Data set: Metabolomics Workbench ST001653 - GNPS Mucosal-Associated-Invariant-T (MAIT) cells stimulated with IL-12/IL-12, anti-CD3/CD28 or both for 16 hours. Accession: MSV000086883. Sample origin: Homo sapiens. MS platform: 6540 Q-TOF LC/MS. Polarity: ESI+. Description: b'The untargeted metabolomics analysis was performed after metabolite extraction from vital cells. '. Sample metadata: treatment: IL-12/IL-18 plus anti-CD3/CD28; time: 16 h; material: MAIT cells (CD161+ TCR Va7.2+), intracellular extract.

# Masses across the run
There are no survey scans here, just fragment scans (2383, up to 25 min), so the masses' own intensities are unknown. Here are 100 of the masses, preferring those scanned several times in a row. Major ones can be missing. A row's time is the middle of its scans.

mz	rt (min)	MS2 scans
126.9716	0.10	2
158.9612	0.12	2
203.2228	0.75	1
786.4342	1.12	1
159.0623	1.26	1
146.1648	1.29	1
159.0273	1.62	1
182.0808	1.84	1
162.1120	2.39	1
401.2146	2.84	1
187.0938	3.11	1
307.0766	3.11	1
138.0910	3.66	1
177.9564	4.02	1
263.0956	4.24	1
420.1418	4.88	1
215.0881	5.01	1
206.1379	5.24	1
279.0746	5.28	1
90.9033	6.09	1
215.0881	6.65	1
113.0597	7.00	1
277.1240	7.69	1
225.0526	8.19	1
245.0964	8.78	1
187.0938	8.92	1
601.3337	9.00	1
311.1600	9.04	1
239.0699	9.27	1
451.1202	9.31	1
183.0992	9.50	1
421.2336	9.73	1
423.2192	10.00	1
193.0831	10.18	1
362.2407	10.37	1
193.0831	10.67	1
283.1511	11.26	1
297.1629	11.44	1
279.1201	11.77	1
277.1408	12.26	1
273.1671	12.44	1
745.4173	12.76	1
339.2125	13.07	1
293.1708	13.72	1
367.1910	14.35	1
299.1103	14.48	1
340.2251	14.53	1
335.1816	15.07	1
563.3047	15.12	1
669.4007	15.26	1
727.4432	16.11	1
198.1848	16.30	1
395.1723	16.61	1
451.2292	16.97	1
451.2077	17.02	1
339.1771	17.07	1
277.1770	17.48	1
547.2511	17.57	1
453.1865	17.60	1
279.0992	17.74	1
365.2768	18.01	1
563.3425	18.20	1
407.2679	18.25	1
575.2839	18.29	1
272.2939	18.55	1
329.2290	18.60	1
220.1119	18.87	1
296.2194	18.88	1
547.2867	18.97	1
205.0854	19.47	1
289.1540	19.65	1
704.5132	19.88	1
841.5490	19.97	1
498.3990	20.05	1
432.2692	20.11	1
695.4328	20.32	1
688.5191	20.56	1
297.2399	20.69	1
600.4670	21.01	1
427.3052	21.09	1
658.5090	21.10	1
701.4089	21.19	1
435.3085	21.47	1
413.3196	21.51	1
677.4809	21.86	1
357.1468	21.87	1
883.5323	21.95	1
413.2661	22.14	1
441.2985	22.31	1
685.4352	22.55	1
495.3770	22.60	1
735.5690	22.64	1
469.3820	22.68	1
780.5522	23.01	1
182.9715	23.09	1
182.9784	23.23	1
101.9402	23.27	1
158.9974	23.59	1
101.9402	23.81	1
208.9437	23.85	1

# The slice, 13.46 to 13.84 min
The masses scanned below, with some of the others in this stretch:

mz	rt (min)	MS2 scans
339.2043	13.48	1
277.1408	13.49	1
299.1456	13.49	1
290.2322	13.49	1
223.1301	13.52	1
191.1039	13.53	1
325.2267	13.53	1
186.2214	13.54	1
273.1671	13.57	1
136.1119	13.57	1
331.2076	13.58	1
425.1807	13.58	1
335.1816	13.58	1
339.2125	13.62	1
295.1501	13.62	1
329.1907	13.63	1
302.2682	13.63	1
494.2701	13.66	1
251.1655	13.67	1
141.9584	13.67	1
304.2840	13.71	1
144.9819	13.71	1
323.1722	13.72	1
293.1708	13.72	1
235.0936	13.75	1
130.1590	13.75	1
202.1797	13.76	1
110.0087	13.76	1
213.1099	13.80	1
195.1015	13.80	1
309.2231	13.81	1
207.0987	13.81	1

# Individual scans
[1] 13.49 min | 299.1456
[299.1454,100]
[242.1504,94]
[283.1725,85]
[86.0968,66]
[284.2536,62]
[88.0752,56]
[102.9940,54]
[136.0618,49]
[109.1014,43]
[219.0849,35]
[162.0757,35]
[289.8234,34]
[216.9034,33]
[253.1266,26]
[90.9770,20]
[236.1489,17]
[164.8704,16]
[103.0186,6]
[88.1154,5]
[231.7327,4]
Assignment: By mass alone: 109.1014 C8H13+, 88.0752 C4H10NO+, 86.0968 C5H12N+. No formula scored well. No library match.

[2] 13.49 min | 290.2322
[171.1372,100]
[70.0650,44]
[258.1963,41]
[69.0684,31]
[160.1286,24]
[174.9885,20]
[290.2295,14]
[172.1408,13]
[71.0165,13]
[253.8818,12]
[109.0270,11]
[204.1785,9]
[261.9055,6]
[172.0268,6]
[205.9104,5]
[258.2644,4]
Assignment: Ion formula probably C15H32NO4+.

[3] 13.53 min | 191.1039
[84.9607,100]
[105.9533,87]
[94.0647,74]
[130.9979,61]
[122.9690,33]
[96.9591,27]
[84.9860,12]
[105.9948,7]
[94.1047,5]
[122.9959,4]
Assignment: Ion formula probably C10H16NaO2+. A better scan would help confirm this. Some main peaks are unassigned, so the spectrum may be mixed.

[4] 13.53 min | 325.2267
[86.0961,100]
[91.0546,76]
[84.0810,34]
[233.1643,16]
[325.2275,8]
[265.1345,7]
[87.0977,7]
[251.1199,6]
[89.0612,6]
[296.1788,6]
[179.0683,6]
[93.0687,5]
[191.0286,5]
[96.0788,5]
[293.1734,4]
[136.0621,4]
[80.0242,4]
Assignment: Ion formula probably C21H29N2O+. This spectrum alone may not be enough to confirm it. Confidence 0.63.
Chance of each structure for C21H29N2O [M]+:
- 47% Denatonium, CC[N+](CC)(CC(=O)Nc1c(C)cccc1C)Cc1ccccc1
- 53% other
Peaks:
- 84.0810 C5H10N+
- 86.0961 C5H12N+
- 91.0546 C7H7+
- 93.0687 C7H9+
- 233.1643 C14H21N2O+ loss of C7H8
- 325.2275 precursor

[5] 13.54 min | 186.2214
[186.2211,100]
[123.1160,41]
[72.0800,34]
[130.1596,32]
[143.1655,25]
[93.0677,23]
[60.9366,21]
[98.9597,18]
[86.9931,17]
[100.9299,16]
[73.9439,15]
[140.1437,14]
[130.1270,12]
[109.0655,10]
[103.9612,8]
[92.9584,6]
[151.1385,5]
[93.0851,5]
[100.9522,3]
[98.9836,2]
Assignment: The ion is C12H28N+.

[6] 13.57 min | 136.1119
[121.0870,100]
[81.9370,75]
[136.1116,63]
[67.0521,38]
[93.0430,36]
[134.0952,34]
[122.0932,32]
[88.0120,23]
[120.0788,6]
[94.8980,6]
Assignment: Ion formula probably C9H14N+. Some main peaks are unassigned, so the spectrum may be mixed.

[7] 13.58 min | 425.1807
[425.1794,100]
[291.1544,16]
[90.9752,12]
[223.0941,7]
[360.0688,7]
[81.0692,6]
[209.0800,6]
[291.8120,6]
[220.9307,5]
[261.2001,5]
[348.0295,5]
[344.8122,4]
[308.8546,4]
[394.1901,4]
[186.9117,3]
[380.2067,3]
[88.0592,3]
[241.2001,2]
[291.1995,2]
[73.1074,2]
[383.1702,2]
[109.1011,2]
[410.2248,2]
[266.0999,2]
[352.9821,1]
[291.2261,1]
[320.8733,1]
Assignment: Neutral losses: C2H2O to 383.1702. By mass alone: 109.1011 C8H13+, 81.0692 C6H9+. No formula scored well. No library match.

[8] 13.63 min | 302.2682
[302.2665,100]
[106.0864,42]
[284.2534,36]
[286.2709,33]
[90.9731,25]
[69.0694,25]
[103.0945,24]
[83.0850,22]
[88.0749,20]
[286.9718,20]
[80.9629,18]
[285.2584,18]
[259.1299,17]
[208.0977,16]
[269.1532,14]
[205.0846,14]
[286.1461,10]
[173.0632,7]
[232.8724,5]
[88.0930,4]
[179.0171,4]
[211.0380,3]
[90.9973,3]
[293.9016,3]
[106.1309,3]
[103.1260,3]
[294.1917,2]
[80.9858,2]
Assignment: Ion formula probably C17H36NO3+.

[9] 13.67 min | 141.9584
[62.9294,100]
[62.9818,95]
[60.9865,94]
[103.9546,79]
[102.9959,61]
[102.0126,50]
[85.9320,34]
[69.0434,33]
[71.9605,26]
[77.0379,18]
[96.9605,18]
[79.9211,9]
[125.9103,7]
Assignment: Likely inorganic or metal-containing ion. Confidence 0.65.

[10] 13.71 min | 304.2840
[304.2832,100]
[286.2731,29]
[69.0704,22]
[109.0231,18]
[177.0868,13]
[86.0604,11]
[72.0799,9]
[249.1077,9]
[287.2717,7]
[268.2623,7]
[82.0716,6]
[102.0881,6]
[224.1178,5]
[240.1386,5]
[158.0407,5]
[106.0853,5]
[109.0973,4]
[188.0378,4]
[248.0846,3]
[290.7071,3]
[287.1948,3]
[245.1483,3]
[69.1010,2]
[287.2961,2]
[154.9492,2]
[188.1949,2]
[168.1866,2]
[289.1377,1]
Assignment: The ion is C17H38NO3+.

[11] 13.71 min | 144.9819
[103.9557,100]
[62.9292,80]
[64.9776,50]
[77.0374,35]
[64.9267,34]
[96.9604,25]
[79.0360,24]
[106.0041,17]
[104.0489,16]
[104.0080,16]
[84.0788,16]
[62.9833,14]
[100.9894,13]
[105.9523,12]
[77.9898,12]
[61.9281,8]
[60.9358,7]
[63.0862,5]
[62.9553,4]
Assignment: Likely inorganic or metal-containing ion. A better scan would help confirm this. Confidence 0.78.

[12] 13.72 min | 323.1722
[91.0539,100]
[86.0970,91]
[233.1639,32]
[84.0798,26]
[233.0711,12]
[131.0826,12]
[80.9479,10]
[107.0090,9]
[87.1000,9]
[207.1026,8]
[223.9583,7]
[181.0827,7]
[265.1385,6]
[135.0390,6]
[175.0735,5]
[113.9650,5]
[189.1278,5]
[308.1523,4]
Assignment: By mass alone: 91.0539 C7H7+, 86.0970 C5H12N+, 84.0798 C5H10N+. No formula scored well. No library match.

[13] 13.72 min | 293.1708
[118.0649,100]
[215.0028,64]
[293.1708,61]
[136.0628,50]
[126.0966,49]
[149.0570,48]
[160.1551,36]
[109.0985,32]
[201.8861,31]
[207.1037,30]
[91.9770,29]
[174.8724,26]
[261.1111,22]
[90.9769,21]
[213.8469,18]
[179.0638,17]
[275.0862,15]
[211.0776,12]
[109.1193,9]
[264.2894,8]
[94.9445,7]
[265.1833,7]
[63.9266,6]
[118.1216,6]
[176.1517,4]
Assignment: By mass alone: 160.1551 C6H18N5+, 118.1216 C6H16NO+. No formula scored well. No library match.

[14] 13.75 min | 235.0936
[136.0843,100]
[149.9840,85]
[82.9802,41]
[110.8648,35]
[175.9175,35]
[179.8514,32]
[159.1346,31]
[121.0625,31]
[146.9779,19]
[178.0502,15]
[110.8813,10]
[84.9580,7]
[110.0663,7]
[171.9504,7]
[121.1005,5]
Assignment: Ion formula probably C11H16NaO4+. This ion alone may not settle the call. Some main peaks are unassigned, so the spectrum may be mixed.

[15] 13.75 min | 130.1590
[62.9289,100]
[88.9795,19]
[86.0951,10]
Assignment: Ion formula probably C8H20N+. Some main peaks are unassigned, so the spectrum may be mixed.

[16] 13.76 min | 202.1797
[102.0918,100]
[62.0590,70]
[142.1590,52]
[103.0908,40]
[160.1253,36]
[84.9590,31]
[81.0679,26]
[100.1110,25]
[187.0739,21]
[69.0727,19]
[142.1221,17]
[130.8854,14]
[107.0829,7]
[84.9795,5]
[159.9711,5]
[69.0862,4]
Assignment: [M+H]+ of C11H23NO2; best candidate, uncertain: 4-Hydroxy-1-(2-hydroxyethyl)-2,2,6,6-tetramethylpiperidine, CC1(C)CC(O)CC(C)(C)N1CCO. Confidence 0.57.
Chance of each structure for C11H23NO2 [M+H]+:
- 57% 4-Hydroxy-1-(2-hydroxyethyl)-2,2,6,6-tetramethylpiperidine, CC1(C)CC(O)CC(C)(C)N1CCO
- 4% N-(2-hydroxyethyl)nonanamide, CCCCCCCCC(=O)NCCO
- 39% other
Peaks:
- 62.0590 C2H8NO+ loss of C9H16O
- 100.1110 C6H14N+ loss of C5H10O2
- 102.0918 C5H12NO+ loss of C6H12O
- 142.1221 C8H16NO+ loss of C3H8O
- 142.1590 C9H20N+ loss of C2H4O2

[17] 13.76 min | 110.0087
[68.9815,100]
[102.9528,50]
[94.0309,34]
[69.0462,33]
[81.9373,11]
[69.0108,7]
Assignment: Likely inorganic or metal-containing ion. A better scan would help confirm this. Confidence 0.72.

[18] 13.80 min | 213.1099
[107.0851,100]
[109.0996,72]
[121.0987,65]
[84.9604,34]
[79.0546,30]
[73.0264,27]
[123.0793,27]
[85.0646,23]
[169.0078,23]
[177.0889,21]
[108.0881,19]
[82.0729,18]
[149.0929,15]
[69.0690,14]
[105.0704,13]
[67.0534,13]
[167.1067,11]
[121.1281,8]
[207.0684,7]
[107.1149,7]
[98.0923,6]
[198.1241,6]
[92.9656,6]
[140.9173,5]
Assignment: Neutral losses: 2 H2O to 177.0889, CH2O2 + H2O to 149.0929. By mass alone: 107.0851 C8H11+, 69.0690 C5H9+, 67.0534 C5H7+. No formula scored well. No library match.

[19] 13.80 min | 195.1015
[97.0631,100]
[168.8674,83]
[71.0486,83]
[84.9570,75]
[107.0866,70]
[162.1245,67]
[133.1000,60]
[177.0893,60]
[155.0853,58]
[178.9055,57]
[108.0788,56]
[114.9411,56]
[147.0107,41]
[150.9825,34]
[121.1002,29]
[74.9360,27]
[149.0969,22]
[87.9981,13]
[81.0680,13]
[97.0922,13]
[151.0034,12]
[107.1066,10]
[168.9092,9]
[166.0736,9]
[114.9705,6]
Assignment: Ion formula probably C11H15O3+. Some main peaks are unassigned, so the spectrum may be mixed.

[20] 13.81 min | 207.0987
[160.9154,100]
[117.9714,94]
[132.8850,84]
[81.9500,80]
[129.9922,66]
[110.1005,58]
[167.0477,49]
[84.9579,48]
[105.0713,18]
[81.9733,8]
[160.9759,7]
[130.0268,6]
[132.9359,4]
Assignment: Ion formula probably C10H16NaO3+. This ion alone may not settle the call. Some main peaks are unassigned, so the spectrum may be mixed.

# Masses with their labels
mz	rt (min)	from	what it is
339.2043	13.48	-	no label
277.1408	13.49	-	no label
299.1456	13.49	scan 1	no label
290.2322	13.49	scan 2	tentatively C15H32NO4+
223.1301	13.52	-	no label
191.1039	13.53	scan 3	tentatively C10H16NaO2+ (the spectrum may be mixed)
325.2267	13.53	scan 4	tentatively C21H29N2O+
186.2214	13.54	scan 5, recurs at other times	probably C12H28N+ (perhaps background, or a peak's tail)
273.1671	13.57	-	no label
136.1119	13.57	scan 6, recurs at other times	tentatively C9H14N+ (the spectrum may be mixed) (perhaps background, or a peak's tail)
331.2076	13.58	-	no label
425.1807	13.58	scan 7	no label
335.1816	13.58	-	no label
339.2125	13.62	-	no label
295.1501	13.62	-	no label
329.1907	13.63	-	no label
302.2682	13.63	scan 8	tentatively C17H36NO3+
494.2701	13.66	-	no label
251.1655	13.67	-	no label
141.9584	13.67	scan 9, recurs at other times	probably an inorganic or metal-containing ion (perhaps background, or a peak's tail)
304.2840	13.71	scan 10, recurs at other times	probably C17H38NO3+ (perhaps background, or a peak's tail)
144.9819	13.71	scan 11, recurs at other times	probably an inorganic or metal-containing ion (perhaps background, or a peak's tail)
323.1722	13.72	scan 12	no label
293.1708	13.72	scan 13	no label
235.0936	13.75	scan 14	tentatively C11H16NaO4+ (the spectrum may be mixed)
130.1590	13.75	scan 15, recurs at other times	tentatively C8H20N+ (the spectrum may be mixed) (perhaps background, or a peak's tail)
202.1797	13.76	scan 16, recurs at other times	tentatively 4-Hydroxy-1-(2-hydroxyethyl)-2,2,6,6-tetramethylpiperidine, C11H23NO2 [M+H]+, usually a lab contaminant (perhaps background, or a peak's tail)
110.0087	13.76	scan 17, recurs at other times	probably an inorganic or metal-containing ion (perhaps background, or a peak's tail)
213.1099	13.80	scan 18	no label
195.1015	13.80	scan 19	tentatively C11H15O3+ (the spectrum may be mixed)
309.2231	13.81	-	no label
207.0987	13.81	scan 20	tentatively C10H16NaO3+ (the spectrum may be mixed)